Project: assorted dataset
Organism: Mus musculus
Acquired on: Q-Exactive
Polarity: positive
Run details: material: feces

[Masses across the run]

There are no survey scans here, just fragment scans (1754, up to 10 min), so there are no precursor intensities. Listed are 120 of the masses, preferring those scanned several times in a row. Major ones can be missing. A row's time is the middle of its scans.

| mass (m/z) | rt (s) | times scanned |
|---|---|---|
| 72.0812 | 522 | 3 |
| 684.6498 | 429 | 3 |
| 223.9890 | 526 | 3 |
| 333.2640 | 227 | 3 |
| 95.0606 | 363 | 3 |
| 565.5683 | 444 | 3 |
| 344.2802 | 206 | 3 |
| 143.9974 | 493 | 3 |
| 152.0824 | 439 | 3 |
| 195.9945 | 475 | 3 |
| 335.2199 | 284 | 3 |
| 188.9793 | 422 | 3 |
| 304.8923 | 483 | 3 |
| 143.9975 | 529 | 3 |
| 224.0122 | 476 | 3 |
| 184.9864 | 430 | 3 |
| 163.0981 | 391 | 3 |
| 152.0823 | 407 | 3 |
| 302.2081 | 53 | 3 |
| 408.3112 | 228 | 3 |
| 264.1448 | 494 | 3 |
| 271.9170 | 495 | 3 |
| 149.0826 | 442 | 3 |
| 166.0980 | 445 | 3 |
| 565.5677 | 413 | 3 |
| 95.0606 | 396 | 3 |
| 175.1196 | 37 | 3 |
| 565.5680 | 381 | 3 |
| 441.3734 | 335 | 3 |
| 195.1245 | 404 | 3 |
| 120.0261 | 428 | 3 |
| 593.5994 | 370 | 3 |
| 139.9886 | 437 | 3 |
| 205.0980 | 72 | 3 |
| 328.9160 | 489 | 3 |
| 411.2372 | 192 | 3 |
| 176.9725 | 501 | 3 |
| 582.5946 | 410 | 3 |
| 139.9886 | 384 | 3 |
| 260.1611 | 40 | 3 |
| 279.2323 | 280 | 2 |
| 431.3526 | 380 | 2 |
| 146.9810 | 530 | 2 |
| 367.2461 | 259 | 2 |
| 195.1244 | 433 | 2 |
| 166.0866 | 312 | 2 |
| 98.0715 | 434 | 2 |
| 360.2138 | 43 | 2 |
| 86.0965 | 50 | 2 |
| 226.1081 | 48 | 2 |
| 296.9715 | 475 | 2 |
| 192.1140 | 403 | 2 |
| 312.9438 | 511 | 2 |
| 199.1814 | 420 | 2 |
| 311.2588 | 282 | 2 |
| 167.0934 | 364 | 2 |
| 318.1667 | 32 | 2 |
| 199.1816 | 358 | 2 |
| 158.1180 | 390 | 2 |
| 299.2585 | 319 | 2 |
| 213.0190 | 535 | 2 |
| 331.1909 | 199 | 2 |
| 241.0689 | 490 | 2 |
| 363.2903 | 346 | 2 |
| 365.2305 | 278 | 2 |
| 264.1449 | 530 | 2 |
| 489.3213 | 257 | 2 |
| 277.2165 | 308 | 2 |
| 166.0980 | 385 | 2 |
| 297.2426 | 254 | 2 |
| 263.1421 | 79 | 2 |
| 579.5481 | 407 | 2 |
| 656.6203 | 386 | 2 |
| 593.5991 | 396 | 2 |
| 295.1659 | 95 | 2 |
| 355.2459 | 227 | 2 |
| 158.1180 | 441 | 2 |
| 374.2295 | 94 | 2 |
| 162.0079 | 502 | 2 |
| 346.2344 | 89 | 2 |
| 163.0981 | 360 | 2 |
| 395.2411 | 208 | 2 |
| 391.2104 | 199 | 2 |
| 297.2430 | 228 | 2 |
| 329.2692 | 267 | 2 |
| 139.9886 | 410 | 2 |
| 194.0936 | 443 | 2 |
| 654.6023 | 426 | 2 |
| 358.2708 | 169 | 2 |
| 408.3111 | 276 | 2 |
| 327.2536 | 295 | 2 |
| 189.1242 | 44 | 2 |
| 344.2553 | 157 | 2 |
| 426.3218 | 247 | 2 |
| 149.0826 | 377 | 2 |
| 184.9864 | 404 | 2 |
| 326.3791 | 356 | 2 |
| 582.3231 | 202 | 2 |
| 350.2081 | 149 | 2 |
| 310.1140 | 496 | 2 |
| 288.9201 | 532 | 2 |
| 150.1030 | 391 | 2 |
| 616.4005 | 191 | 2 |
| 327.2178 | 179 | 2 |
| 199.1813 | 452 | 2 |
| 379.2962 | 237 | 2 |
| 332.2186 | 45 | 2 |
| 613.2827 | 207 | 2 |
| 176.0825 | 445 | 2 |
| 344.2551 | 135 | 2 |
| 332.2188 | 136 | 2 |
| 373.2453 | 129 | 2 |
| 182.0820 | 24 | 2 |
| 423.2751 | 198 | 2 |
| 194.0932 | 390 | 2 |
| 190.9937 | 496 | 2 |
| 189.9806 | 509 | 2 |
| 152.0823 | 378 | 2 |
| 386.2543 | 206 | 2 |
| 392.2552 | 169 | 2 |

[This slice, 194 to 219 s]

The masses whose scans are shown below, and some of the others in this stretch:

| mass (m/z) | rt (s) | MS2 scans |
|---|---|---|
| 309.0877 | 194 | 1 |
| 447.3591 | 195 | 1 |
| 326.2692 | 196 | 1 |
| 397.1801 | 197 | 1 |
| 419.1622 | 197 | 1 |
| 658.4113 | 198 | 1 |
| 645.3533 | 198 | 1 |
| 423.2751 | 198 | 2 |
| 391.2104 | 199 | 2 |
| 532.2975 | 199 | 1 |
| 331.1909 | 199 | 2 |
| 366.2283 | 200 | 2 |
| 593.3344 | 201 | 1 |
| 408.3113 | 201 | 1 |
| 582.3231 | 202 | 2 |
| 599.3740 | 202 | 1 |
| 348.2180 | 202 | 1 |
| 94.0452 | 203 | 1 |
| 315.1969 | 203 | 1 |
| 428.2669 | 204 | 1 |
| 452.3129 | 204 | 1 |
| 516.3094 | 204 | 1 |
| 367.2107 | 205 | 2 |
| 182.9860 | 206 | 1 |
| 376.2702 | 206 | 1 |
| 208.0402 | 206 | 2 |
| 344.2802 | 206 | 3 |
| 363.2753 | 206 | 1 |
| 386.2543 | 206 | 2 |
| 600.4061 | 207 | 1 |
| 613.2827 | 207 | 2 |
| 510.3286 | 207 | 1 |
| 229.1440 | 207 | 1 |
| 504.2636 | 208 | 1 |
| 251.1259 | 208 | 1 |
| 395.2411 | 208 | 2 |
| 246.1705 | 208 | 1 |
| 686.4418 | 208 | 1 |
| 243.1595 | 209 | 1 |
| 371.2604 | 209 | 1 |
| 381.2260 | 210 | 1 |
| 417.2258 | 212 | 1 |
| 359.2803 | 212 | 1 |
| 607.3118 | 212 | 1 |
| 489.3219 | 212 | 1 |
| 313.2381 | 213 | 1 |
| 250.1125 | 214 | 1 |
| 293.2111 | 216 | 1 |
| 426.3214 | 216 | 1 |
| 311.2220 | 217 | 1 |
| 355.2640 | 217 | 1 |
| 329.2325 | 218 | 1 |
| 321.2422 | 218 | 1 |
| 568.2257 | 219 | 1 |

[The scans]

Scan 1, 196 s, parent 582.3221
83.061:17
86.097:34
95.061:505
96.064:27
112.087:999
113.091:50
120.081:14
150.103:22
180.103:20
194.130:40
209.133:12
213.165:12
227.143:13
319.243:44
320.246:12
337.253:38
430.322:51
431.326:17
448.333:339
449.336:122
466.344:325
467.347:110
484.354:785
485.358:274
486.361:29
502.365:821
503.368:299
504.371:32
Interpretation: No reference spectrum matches. No formula scored well. Mass differences fit SO3 to 502.365. Fragments with one fitting formula: 112.087 C5H10N3+, 95.061 C5H7N2+.

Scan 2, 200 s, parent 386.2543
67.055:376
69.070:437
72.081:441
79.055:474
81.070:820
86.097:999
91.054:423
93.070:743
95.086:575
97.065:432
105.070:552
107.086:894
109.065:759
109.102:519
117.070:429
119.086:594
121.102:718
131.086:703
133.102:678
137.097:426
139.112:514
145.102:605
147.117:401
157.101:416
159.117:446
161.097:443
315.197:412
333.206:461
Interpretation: Ion formula C20H36NO6+; adduct and structure open. Confidence 0.99.
Fragment ions: m/z 67.055 C5H7+; m/z 69.070 C5H9+; m/z 79.055 C6H7+; m/z 81.070 C6H9+; m/z 91.054 C7H7+; m/z 93.070 C7H9+; m/z 95.086 C7H11+; m/z 97.065 C6H9O+; m/z 105.070 C8H9+; m/z 107.086 C8H11+; m/z 109.065 C7H9O+; m/z 109.102 C8H13+; m/z 117.070 C9H9+; m/z 119.086 C9H11+; m/z 121.102 C9H13+; m/z 131.086 C10H11+; m/z 133.102 C10H13+; m/z 137.097 C9H13O+; m/z 139.112 C9H15O+; m/z 145.102 C11H13+; m/z 147.117 C11H15+; m/z 157.101 C12H13+; m/z 159.117 C12H15+; m/z 161.097 C11H13O+; m/z 315.197 C20H27O3+; m/z 333.206 C20H29O4+ loss of 2 H2O + NH3

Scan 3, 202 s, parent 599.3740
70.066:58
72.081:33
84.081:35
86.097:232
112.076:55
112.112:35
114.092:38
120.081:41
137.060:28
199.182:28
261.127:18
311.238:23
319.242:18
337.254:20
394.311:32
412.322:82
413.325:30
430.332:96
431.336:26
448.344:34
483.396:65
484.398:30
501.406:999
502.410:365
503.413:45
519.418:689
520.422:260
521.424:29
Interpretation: C31H55N2O7S+; most likely C31H54N2O7S as [M+H]+. No structure assigned. Confidence 0.73.
Fragment ions: m/z 70.066 C4H8N+; m/z 86.097 C5H12N+; m/z 112.076 C6H10NO+; m/z 120.081 C8H10N+; m/z 412.322 C27H42NO2+; m/z 430.332 C27H44NO3+; m/z 501.406 C31H53N2O3+ loss of H2O4S; m/z 519.418 C31H55N2O4+ loss of SO3

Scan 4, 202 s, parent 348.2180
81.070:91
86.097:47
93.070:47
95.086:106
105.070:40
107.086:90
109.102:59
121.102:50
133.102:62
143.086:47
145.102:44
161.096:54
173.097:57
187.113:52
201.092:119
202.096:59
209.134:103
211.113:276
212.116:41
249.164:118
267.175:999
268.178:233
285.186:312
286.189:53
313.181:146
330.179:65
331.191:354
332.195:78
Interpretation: C20H30NO4+; most likely C20H26O4 as [M+NH4]+. No structure assigned. Confidence 0.97.
Structure candidates for C20H26O4 [M+NH4]+, most likely first: 0.12 15-Hydroxy-7-oxodehydroabietic acid, CC(C)(O)c1ccc2c(c1)C(=O)CC1C(C)(C(=O)O)CCCC21C; 0.05 C=C1C(=O)C23CCC4C(C)(C(=O)O)CCCC4(C)C2=CCC1(O)C3; 0.04 C=C1C(=O)C23CCC4C5(C)CCCC4(OC5=O)C2(C)CCC1(O)C3; 0.79 none of these
Fragment ions: m/z 81.070 C6H9+; m/z 93.070 C7H9+; m/z 95.086 C7H11+; m/z 105.070 C8H9+; m/z 107.086 C8H11+; m/z 109.102 C8H13+; m/z 121.102 C9H13+; m/z 133.102 C10H13+; m/z 143.086 C11H11+; m/z 145.102 C11H13+; m/z 161.096 C11H13O+; m/z 173.097 C12H13O+; m/z 187.113 C13H15O+; m/z 201.092 C13H13O2+; m/z 249.164 C19H21+; m/z 267.175 C19H23O+; m/z 285.186 C19H25O2+ loss of CH5NO2; m/z 313.181 C20H25O3+ loss of H2O + NH3; m/z 331.191 C20H27O4+ loss of NH3

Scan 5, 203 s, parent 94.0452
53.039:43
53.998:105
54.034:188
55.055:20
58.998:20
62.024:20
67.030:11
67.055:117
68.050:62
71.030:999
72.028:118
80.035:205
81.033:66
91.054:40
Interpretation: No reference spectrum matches. No formula scored well.

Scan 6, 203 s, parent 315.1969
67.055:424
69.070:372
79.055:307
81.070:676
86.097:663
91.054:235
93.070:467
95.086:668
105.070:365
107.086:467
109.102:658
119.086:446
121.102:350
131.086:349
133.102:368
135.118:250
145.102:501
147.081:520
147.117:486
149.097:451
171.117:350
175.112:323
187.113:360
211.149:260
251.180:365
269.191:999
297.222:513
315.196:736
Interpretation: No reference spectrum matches. No formula scored well. Mass differences fit CH2O2 to 269.191, CH2O2 + H2O to 251.180. Fragments with one fitting formula: 171.117 C13H15+, 149.097 C10H13O+, 147.117 C11H15+, 145.102 C11H13+, 135.118 C10H15+, 133.102 C10H13+, 131.086 C10H11+, 121.102 C9H13+, 119.086 C9H11+, 109.102 C8H13+, 107.086 C8H11+, 105.070 C8H9+, 95.086 C7H11+, 93.070 C7H9+, 91.054 C7H7+, 86.097 C5H12N+, 81.070 C6H9+, 79.055 C6H7+, 69.070 C5H9+, 67.055 C5H7+.

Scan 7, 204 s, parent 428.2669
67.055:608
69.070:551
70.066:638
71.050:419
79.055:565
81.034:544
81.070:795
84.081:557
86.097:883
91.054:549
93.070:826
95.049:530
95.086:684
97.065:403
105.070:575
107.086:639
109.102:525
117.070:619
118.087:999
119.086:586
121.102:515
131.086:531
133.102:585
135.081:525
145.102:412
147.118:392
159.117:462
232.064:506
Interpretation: Ion formula C22H38NO7+; adduct and structure open. Confidence 1.00.
Fragment ions: m/z 67.055 C5H7+; m/z 69.070 C5H9+; m/z 71.050 C4H7O+; m/z 79.055 C6H7+; m/z 81.034 C5H5O+; m/z 81.070 C6H9+; m/z 91.054 C7H7+; m/z 93.070 C7H9+; m/z 95.049 C6H7O+; m/z 95.086 C7H11+; m/z 97.065 C6H9O+; m/z 105.070 C8H9+; m/z 107.086 C8H11+; m/z 109.102 C8H13+; m/z 117.070 C9H9+; m/z 119.086 C9H11+; m/z 121.102 C9H13+; m/z 131.086 C10H11+; m/z 133.102 C10H13+; m/z 135.081 C9H11O+; m/z 145.102 C11H13+; m/z 147.118 C11H15+; m/z 159.117 C12H15+

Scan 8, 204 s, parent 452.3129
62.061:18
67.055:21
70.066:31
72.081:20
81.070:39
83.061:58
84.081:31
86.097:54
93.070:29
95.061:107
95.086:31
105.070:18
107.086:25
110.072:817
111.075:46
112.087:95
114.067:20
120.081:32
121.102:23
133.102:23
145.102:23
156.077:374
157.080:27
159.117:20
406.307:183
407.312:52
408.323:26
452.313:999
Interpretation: C24H42N3O5+; most likely C24H41N3O5 as [M+H]+. No structure assigned. Confidence 0.89. Class: Carboxylic acids and derivatives.
Structure candidates for C24H41N3O5 [M+H]+, most likely first: 0.09 O=C(O)CCCCCCCCCCCCCCCCC(=O)NC(Cc1cnc[nH]1)C(=O)O (in silico); 0.05 O=C(CCCCCCCC1OC1CCCCCCCCO)NC(Cc1cnc[nH]1)C(=O)O (in silico); 0.86 none of these
Fragment ions: m/z 81.070 C6H9+; m/z 83.061 C4H7N2+; m/z 86.097 C5H12N+; m/z 95.061 C5H7N2+; m/z 110.072 C5H8N3+; m/z 112.087 C5H10N3+; m/z 156.077 C6H10N3O2+; m/z 406.307 C23H40N3O3+ loss of CH2O2; m/z 452.313 C24H42N3O5+ (precursor)

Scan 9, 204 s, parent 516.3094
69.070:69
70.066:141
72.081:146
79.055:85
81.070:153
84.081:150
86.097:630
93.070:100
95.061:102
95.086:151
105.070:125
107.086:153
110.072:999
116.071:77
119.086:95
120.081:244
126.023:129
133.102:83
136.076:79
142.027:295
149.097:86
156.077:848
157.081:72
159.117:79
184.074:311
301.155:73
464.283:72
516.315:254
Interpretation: Level 3: LPC 18:4 | C26H46NO7P | [M+H]+.
Fragment ions: m/z 69.070 C5H9+; m/z 70.066 C4H8N+; m/z 72.081 C4H10N+; m/z 79.055 C6H7+; m/z 81.070 C6H9+; m/z 84.081 C5H10N+; m/z 86.097 C5H12N+; m/z 93.070 C7H9+; m/z 95.086 C7H11+; m/z 105.070 C8H9+; m/z 107.086 C8H11+; m/z 116.071 C5H10NO2+; m/z 119.086 C9H11+; m/z 120.081 C8H10N+; m/z 133.102 C10H13+; m/z 136.076 C8H10NO+; m/z 142.027 C2H9NO4P+; m/z 149.097 C10H13O+; m/z 159.117 C12H15+; m/z 184.074 C5H15NO4P+; m/z 516.315 C26H47NO7P+ (precursor)

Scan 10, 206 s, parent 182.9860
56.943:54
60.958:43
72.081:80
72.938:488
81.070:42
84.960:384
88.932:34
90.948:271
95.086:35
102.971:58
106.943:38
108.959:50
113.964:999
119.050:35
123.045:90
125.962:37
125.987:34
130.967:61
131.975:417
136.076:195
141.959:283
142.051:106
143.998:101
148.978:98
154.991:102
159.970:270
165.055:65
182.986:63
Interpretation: Likely inorganic or metal-containing ion. Confidence 0.80.

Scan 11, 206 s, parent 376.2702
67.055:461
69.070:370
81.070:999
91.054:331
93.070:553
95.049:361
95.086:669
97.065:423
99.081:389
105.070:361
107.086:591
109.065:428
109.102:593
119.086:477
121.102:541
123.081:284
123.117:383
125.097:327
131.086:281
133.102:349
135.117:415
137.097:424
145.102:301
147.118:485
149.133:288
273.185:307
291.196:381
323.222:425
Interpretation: Ion formula C19H38NO6+; adduct and structure open. Confidence 1.00.
Fragment ions: m/z 67.055 C5H7+; m/z 69.070 C5H9+; m/z 81.070 C6H9+; m/z 91.054 C7H7+; m/z 93.070 C7H9+; m/z 95.049 C6H7O+; m/z 95.086 C7H11+; m/z 97.065 C6H9O+; m/z 99.081 C6H11O+; m/z 105.070 C8H9+; m/z 107.086 C8H11+; m/z 109.065 C7H9O+; m/z 109.102 C8H13+; m/z 119.086 C9H11+; m/z 121.102 C9H13+; m/z 123.081 C8H11O+; m/z 123.117 C9H15+; m/z 125.097 C8H13O+; m/z 131.086 C10H11+; m/z 133.102 C10H13+; m/z 135.117 C10H15+; m/z 137.097 C9H13O+; m/z 145.102 C11H13+; m/z 147.118 C11H15+; m/z 149.133 C11H17+; m/z 273.185 C18H25O2+; m/z 291.196 C18H27O3+; m/z 323.222 C19H31O4+ loss of 2 H2O + NH3

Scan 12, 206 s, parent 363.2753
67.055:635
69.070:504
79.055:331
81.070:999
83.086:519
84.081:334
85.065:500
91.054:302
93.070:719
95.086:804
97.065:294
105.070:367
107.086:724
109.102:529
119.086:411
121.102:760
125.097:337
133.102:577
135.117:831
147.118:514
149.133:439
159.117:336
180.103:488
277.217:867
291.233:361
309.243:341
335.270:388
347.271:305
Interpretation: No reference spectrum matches. No formula scored well. Mass differences fit 3 H2O to 309.243. Fragments with one fitting formula: 159.117 C12H15+, 149.133 C11H17+, 147.118 C11H15+, 135.117 C10H15+, 133.102 C10H13+, 125.097 C8H13O+, 121.102 C9H13+, 119.086 C9H11+, 109.102 C8H13+, 107.086 C8H11+, 105.070 C8H9+, 97.065 C6H9O+, 95.086 C7H11+, 93.070 C7H9+, 91.054 C7H7+, 85.065 C5H9O+, 84.081 C5H10N+, 83.086 C6H11+, 81.070 C6H9+, 79.055 C6H7+, 69.070 C5H9+, 67.055 C5H7+.

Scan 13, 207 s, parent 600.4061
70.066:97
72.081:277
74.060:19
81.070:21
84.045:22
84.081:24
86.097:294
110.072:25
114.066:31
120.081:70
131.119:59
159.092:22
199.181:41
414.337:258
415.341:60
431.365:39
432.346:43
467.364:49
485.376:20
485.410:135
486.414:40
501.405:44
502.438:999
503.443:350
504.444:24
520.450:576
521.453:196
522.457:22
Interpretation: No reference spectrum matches. No formula scored well. Mass differences fit SO3 to 520.450. Fragments with one fitting formula: 131.119 C6H15N2O+, 120.081 C8H10N+, 86.097 C5H12N+, 72.081 C4H10N+, 70.066 C4H8N+.

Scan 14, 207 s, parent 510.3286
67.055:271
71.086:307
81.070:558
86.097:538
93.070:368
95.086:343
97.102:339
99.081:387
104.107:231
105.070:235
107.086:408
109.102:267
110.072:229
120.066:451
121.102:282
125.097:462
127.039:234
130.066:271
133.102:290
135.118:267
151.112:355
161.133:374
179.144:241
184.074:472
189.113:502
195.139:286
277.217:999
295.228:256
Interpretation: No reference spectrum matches. Ranked ion formulas (unconfirmed): C24H48NO10+, score 0.73. Under C24H48NO10+: peaks explained: 277.217 C18H29O2+, 195.139 C12H19O2+, 189.113 C9H17O4+, 179.144 C12H19O+, 161.133 C12H17+, 151.112 C10H15O+, 135.118 C10H15+, 133.102 C10H13+, 127.039 C6H7O3+, 125.097 C8H13O+, 121.102 C9H13+, 109.102 C8H13+, 107.086 C8H11+, 105.070 C8H9+, 99.081 C6H11O+, 97.102 C7H13+, 95.086 C7H11+, 93.070 C7H9+, 81.070 C6H9+, 71.086 C5H11+, 67.055 C5H7+.

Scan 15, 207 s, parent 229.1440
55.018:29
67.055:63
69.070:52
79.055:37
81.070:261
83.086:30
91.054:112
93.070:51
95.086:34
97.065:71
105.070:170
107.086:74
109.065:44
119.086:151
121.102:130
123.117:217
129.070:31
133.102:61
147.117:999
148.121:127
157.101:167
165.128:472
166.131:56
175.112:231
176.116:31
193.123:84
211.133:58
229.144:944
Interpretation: Tentative: FA 12:2;O2 (C12H20O4, [M+H]+). Belongs to fatty acid.
Fragment ions: m/z 55.018 C3H3O+; m/z 67.055 C5H7+; m/z 69.070 C5H9+; m/z 79.055 C6H7+; m/z 81.070 C6H9+; m/z 83.086 C6H11+; m/z 91.054 C7H7+; m/z 93.070 C7H9+; m/z 95.086 C7H11+; m/z 97.065 C6H9O+; m/z 105.070 C8H9+; m/z 107.086 C8H11+; m/z 109.065 C7H9O+; m/z 119.086 C9H11+; m/z 121.102 C9H13+; m/z 123.117 C9H15+; m/z 129.070 C10H9+; m/z 133.102 C10H13+; m/z 147.117 C11H15+; m/z 157.101 C12H13+; m/z 165.128 C11H17O+ loss of CH2O2 + H2O; m/z 175.112 C12H15O+ loss of 3 H2O; m/z 193.123 C12H17O2+ loss of 2 H2O; m/z 229.144 C12H21O4+ (precursor)

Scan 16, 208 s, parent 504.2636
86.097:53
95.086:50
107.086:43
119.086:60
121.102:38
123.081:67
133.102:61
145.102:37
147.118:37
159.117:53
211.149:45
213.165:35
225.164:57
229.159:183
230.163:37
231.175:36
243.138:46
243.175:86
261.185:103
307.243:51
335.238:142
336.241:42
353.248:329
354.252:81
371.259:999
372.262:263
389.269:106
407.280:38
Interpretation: Ion formula C24H42NO8S+; adduct and structure open.

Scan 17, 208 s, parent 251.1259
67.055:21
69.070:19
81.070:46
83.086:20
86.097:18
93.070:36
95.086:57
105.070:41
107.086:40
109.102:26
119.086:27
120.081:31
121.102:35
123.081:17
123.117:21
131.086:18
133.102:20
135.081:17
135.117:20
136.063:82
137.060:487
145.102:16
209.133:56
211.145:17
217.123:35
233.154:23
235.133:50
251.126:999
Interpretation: Elutes with scan 15, and together they fit one molecule, C12H20O4, as [M+H]+ there and [M+Na]+ here. The ion is then C12H20NaO4+.
Fragment ions: m/z 67.055 C5H7+; m/z 81.070 C6H9+; m/z 83.086 C6H11+; m/z 93.070 C7H9+; m/z 95.086 C7H11+; m/z 105.070 C8H9+; m/z 107.086 C8H11+; m/z 109.102 C8H13+; m/z 119.086 C9H11+; m/z 121.102 C9H13+; m/z 123.117 C9H15+; m/z 133.102 C10H13+; m/z 135.117 C10H15+; m/z 137.060 C8H9O2+; m/z 251.126 C12H20NaO4+ (precursor)

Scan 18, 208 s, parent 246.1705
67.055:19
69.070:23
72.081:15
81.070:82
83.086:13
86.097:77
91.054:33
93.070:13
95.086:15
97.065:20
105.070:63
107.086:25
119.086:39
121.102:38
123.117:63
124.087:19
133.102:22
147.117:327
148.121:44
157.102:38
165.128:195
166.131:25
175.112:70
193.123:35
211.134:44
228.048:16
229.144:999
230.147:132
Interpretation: Elutes with scan 15, and together they fit one molecule, C12H20O4, as [M+H]+ there and [M+NH4]+ here. So this ion is probably C12H24NO4+.
Fragment ions: m/z 81.070 C6H9+; m/z 105.070 C8H9+; m/z 123.117 C9H15+; m/z 147.117 C11H15+; m/z 165.128 C11H17O+; m/z 175.112 C12H15O+; m/z 211.134 C12H19O3+ loss of H2O + NH3; m/z 229.144 C12H21O4+ loss of NH3

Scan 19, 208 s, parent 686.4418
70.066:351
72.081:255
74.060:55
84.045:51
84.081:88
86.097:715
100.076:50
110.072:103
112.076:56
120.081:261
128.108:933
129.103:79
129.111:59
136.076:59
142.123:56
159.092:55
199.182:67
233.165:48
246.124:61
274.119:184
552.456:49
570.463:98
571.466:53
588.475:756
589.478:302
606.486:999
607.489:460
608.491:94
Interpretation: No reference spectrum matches. Ranked ion formulas (unconfirmed): C35H64N3O8S+, score 0.84. Under C35H64N3O8S+: assigned ions: 606.486 C35H64N3O5+, 588.475 C35H62N3O4+, 552.456 C32H62N3O2S+, 274.119 C14H16N3O3+, 246.124 C13H16N3O2+, 233.165 C14H21N2O+, 199.182 C11H23N2O+, 159.092 C10H11N2+, 142.123 C8H16NO+, 136.076 C8H10NO+, 129.103 C6H13N2O+, 128.108 C7H14NO+, 120.081 C8H10N+, 112.076 C6H10NO+, 110.072 C5H8N3+, 100.076 C5H10NO+, 86.097 C5H12N+, 84.081 C5H10N+, 84.045 C4H6NO+, 74.060 C3H8NO+, 72.081 C4H10N+, 70.066 C4H8N+. Mass differences fit SO3 to 606.486.

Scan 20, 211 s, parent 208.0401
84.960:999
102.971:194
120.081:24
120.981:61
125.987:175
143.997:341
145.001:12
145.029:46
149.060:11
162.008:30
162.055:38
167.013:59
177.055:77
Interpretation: Reads as calcium adduct ion (CaC7H10N3O2+). Confidence 0.80.

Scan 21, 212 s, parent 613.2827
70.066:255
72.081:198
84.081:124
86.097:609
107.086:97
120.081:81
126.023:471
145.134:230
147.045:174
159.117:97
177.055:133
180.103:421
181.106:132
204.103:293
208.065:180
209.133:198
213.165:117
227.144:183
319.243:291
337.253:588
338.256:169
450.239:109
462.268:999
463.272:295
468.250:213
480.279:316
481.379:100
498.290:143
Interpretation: Ion formula C26H49N2O10S2+; adduct and structure open. Confidence 0.91. Class: Steroids and steroid derivatives.
Fragment ions: m/z 70.066 C4H8N+; m/z 72.081 C4H10N+; m/z 84.081 C5H10N+; m/z 86.097 C5H12N+; m/z 107.086 C8H11+; m/z 120.081 C8H10N+; m/z 126.023 C2H8NO3S+; m/z 145.134 C7H17N2O+; m/z 147.045 C9H7O2+; m/z 159.117 C12H15+; m/z 177.055 C10H9O3+; m/z 180.103 C10H14NO2+; m/z 204.103 C12H14NO2+; m/z 208.065 C7H14NO4S+; m/z 213.165 C16H21+; m/z 227.144 C16H19O+

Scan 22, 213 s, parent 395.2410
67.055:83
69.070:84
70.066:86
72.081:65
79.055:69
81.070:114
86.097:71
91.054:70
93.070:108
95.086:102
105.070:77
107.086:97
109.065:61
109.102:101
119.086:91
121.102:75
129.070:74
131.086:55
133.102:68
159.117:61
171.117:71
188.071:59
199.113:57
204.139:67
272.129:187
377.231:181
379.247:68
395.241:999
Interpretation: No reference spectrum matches. No formula scored well. Mass differences fit H2O to 377.231. Fragments with one fitting formula: 171.117 C13H15+, 159.117 C12H15+, 133.102 C10H13+, 131.086 C10H11+, 129.070 C10H9+, 121.102 C9H13+, 119.086 C9H11+, 109.102 C8H13+, 109.065 C7H9O+, 107.086 C8H11+, 105.070 C8H9+, 95.086 C7H11+, 93.070 C7H9+, 91.054 C7H7+, 86.097 C5H12N+, 81.070 C6H9+, 79.055 C6H7+, 72.081 C4H10N+, 70.066 C4H8N+, 69.070 C5H9+, 67.055 C5H7+.

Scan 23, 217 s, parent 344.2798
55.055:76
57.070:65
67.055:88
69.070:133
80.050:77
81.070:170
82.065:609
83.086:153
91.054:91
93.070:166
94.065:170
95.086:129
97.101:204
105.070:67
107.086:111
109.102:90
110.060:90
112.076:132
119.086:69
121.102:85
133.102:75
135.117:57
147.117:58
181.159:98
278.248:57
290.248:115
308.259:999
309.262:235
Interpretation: Ion formula C19H38NO4+; adduct and structure open. Confidence 0.99.
Fragment ions: m/z 55.055 C4H7+; m/z 57.070 C4H9+; m/z 67.055 C5H7+; m/z 69.070 C5H9+; m/z 80.050 C5H6N+; m/z 81.070 C6H9+; m/z 82.065 C5H8N+; m/z 83.086 C6H11+; m/z 91.054 C7H7+; m/z 93.070 C7H9+; m/z 94.065 C6H8N+; m/z 95.086 C7H11+; m/z 97.101 C7H13+; m/z 105.070 C8H9+; m/z 107.086 C8H11+; m/z 109.102 C8H13+; m/z 110.060 C6H8NO+; m/z 112.076 C6H10NO+; m/z 119.086 C9H11+; m/z 121.102 C9H13+; m/z 133.102 C10H13+; m/z 135.117 C10H15+; m/z 147.117 C11H15+; m/z 181.159 C12H21O+; m/z 278.248 C18H32NO+; m/z 290.248 C19H32NO+ loss of 3 H2O; m/z 308.259 C19H34NO2+ loss of 2 H2O

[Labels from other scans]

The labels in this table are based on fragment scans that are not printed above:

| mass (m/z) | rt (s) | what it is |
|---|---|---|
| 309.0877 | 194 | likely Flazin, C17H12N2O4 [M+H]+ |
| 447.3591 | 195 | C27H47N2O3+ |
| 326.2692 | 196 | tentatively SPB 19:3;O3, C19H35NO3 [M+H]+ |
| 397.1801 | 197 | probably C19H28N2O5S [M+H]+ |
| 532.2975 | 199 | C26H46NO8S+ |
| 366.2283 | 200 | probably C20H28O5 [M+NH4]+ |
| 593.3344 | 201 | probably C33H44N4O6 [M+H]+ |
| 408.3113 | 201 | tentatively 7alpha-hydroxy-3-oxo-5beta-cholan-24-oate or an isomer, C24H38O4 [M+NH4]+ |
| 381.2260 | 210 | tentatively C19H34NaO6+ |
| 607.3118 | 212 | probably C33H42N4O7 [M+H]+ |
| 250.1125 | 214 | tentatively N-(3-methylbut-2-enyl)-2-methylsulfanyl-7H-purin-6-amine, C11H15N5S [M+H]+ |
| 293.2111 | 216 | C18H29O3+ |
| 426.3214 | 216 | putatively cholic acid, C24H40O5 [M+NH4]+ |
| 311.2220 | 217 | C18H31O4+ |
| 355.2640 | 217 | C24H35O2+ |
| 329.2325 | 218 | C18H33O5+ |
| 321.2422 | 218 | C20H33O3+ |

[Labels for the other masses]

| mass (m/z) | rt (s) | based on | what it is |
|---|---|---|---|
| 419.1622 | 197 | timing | probably [M+Na]+ of the molecule that gives 397.1801 (C19H28N2O5S) |
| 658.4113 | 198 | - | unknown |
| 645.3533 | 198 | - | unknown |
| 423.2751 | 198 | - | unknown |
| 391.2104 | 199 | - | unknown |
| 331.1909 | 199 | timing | probably [M+H-H2O]+ of the molecule that gives 366.2283 (C20H28O5) |
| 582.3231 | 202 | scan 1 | unknown |
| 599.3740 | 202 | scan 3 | probably C31H54N2O7S [M+H]+ |
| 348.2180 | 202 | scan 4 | probably C20H26O4 [M+NH4]+ |
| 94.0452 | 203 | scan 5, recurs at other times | unknown (perhaps background, or a peak's tail) |
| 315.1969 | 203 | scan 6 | unknown |
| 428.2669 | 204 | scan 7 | C22H38NO7+ |
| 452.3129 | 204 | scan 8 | probably C24H41N3O5 [M+H]+ |
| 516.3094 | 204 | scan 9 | LPC 18:4, C26H46NO7P [M+H]+ |
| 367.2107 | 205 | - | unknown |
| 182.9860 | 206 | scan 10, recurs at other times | probably an inorganic or metal-containing ion (perhaps background, or a peak's tail) |
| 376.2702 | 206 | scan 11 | C19H38NO6+ |
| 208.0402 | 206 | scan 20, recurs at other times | probably a calcium adduct ion (perhaps background, or a peak's tail) |
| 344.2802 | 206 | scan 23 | C19H38NO4+ |
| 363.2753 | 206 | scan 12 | unknown |
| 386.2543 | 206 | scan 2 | C20H36NO6+ |
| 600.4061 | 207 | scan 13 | unknown |
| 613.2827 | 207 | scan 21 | C26H49N2O10S2+ |
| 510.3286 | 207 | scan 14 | unknown |
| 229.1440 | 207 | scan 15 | tentatively FA 12:2;O2 or an isomer, C12H20O4 [M+H]+ |
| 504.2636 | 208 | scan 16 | probably C24H42NO8S+ |
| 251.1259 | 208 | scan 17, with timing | probably [M+Na]+ of the molecule that gives 229.1440 (tentatively FA 12:2;O2 or an isomer) |
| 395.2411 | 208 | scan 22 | unknown |
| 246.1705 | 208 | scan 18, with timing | probably [M+NH4]+ of the molecule that gives 229.1440 (tentatively FA 12:2;O2 or an isomer) |
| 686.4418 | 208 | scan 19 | unknown |
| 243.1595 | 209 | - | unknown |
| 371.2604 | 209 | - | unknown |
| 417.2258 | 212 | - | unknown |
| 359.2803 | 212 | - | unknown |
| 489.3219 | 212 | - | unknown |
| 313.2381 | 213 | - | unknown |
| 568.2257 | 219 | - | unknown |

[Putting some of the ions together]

- At 197 s, 2 masses probably come from one molecule, C19H28N2O5S: 397.1801 [M+H]+ and 419.1622 [M+Na]+.
- At 200 s, 2 masses probably come from one molecule, C20H28O5: 366.2283 [M+NH4]+ and 331.1909 [M+H-H2O]+.
- At 207 s, 3 masses probably come from one molecule, tentatively FA 12:2;O2 or an isomer (C12H20O4): 229.1440 [M+H]+, 251.1259 [M+Na]+ and 246.1705 [M+NH4]+.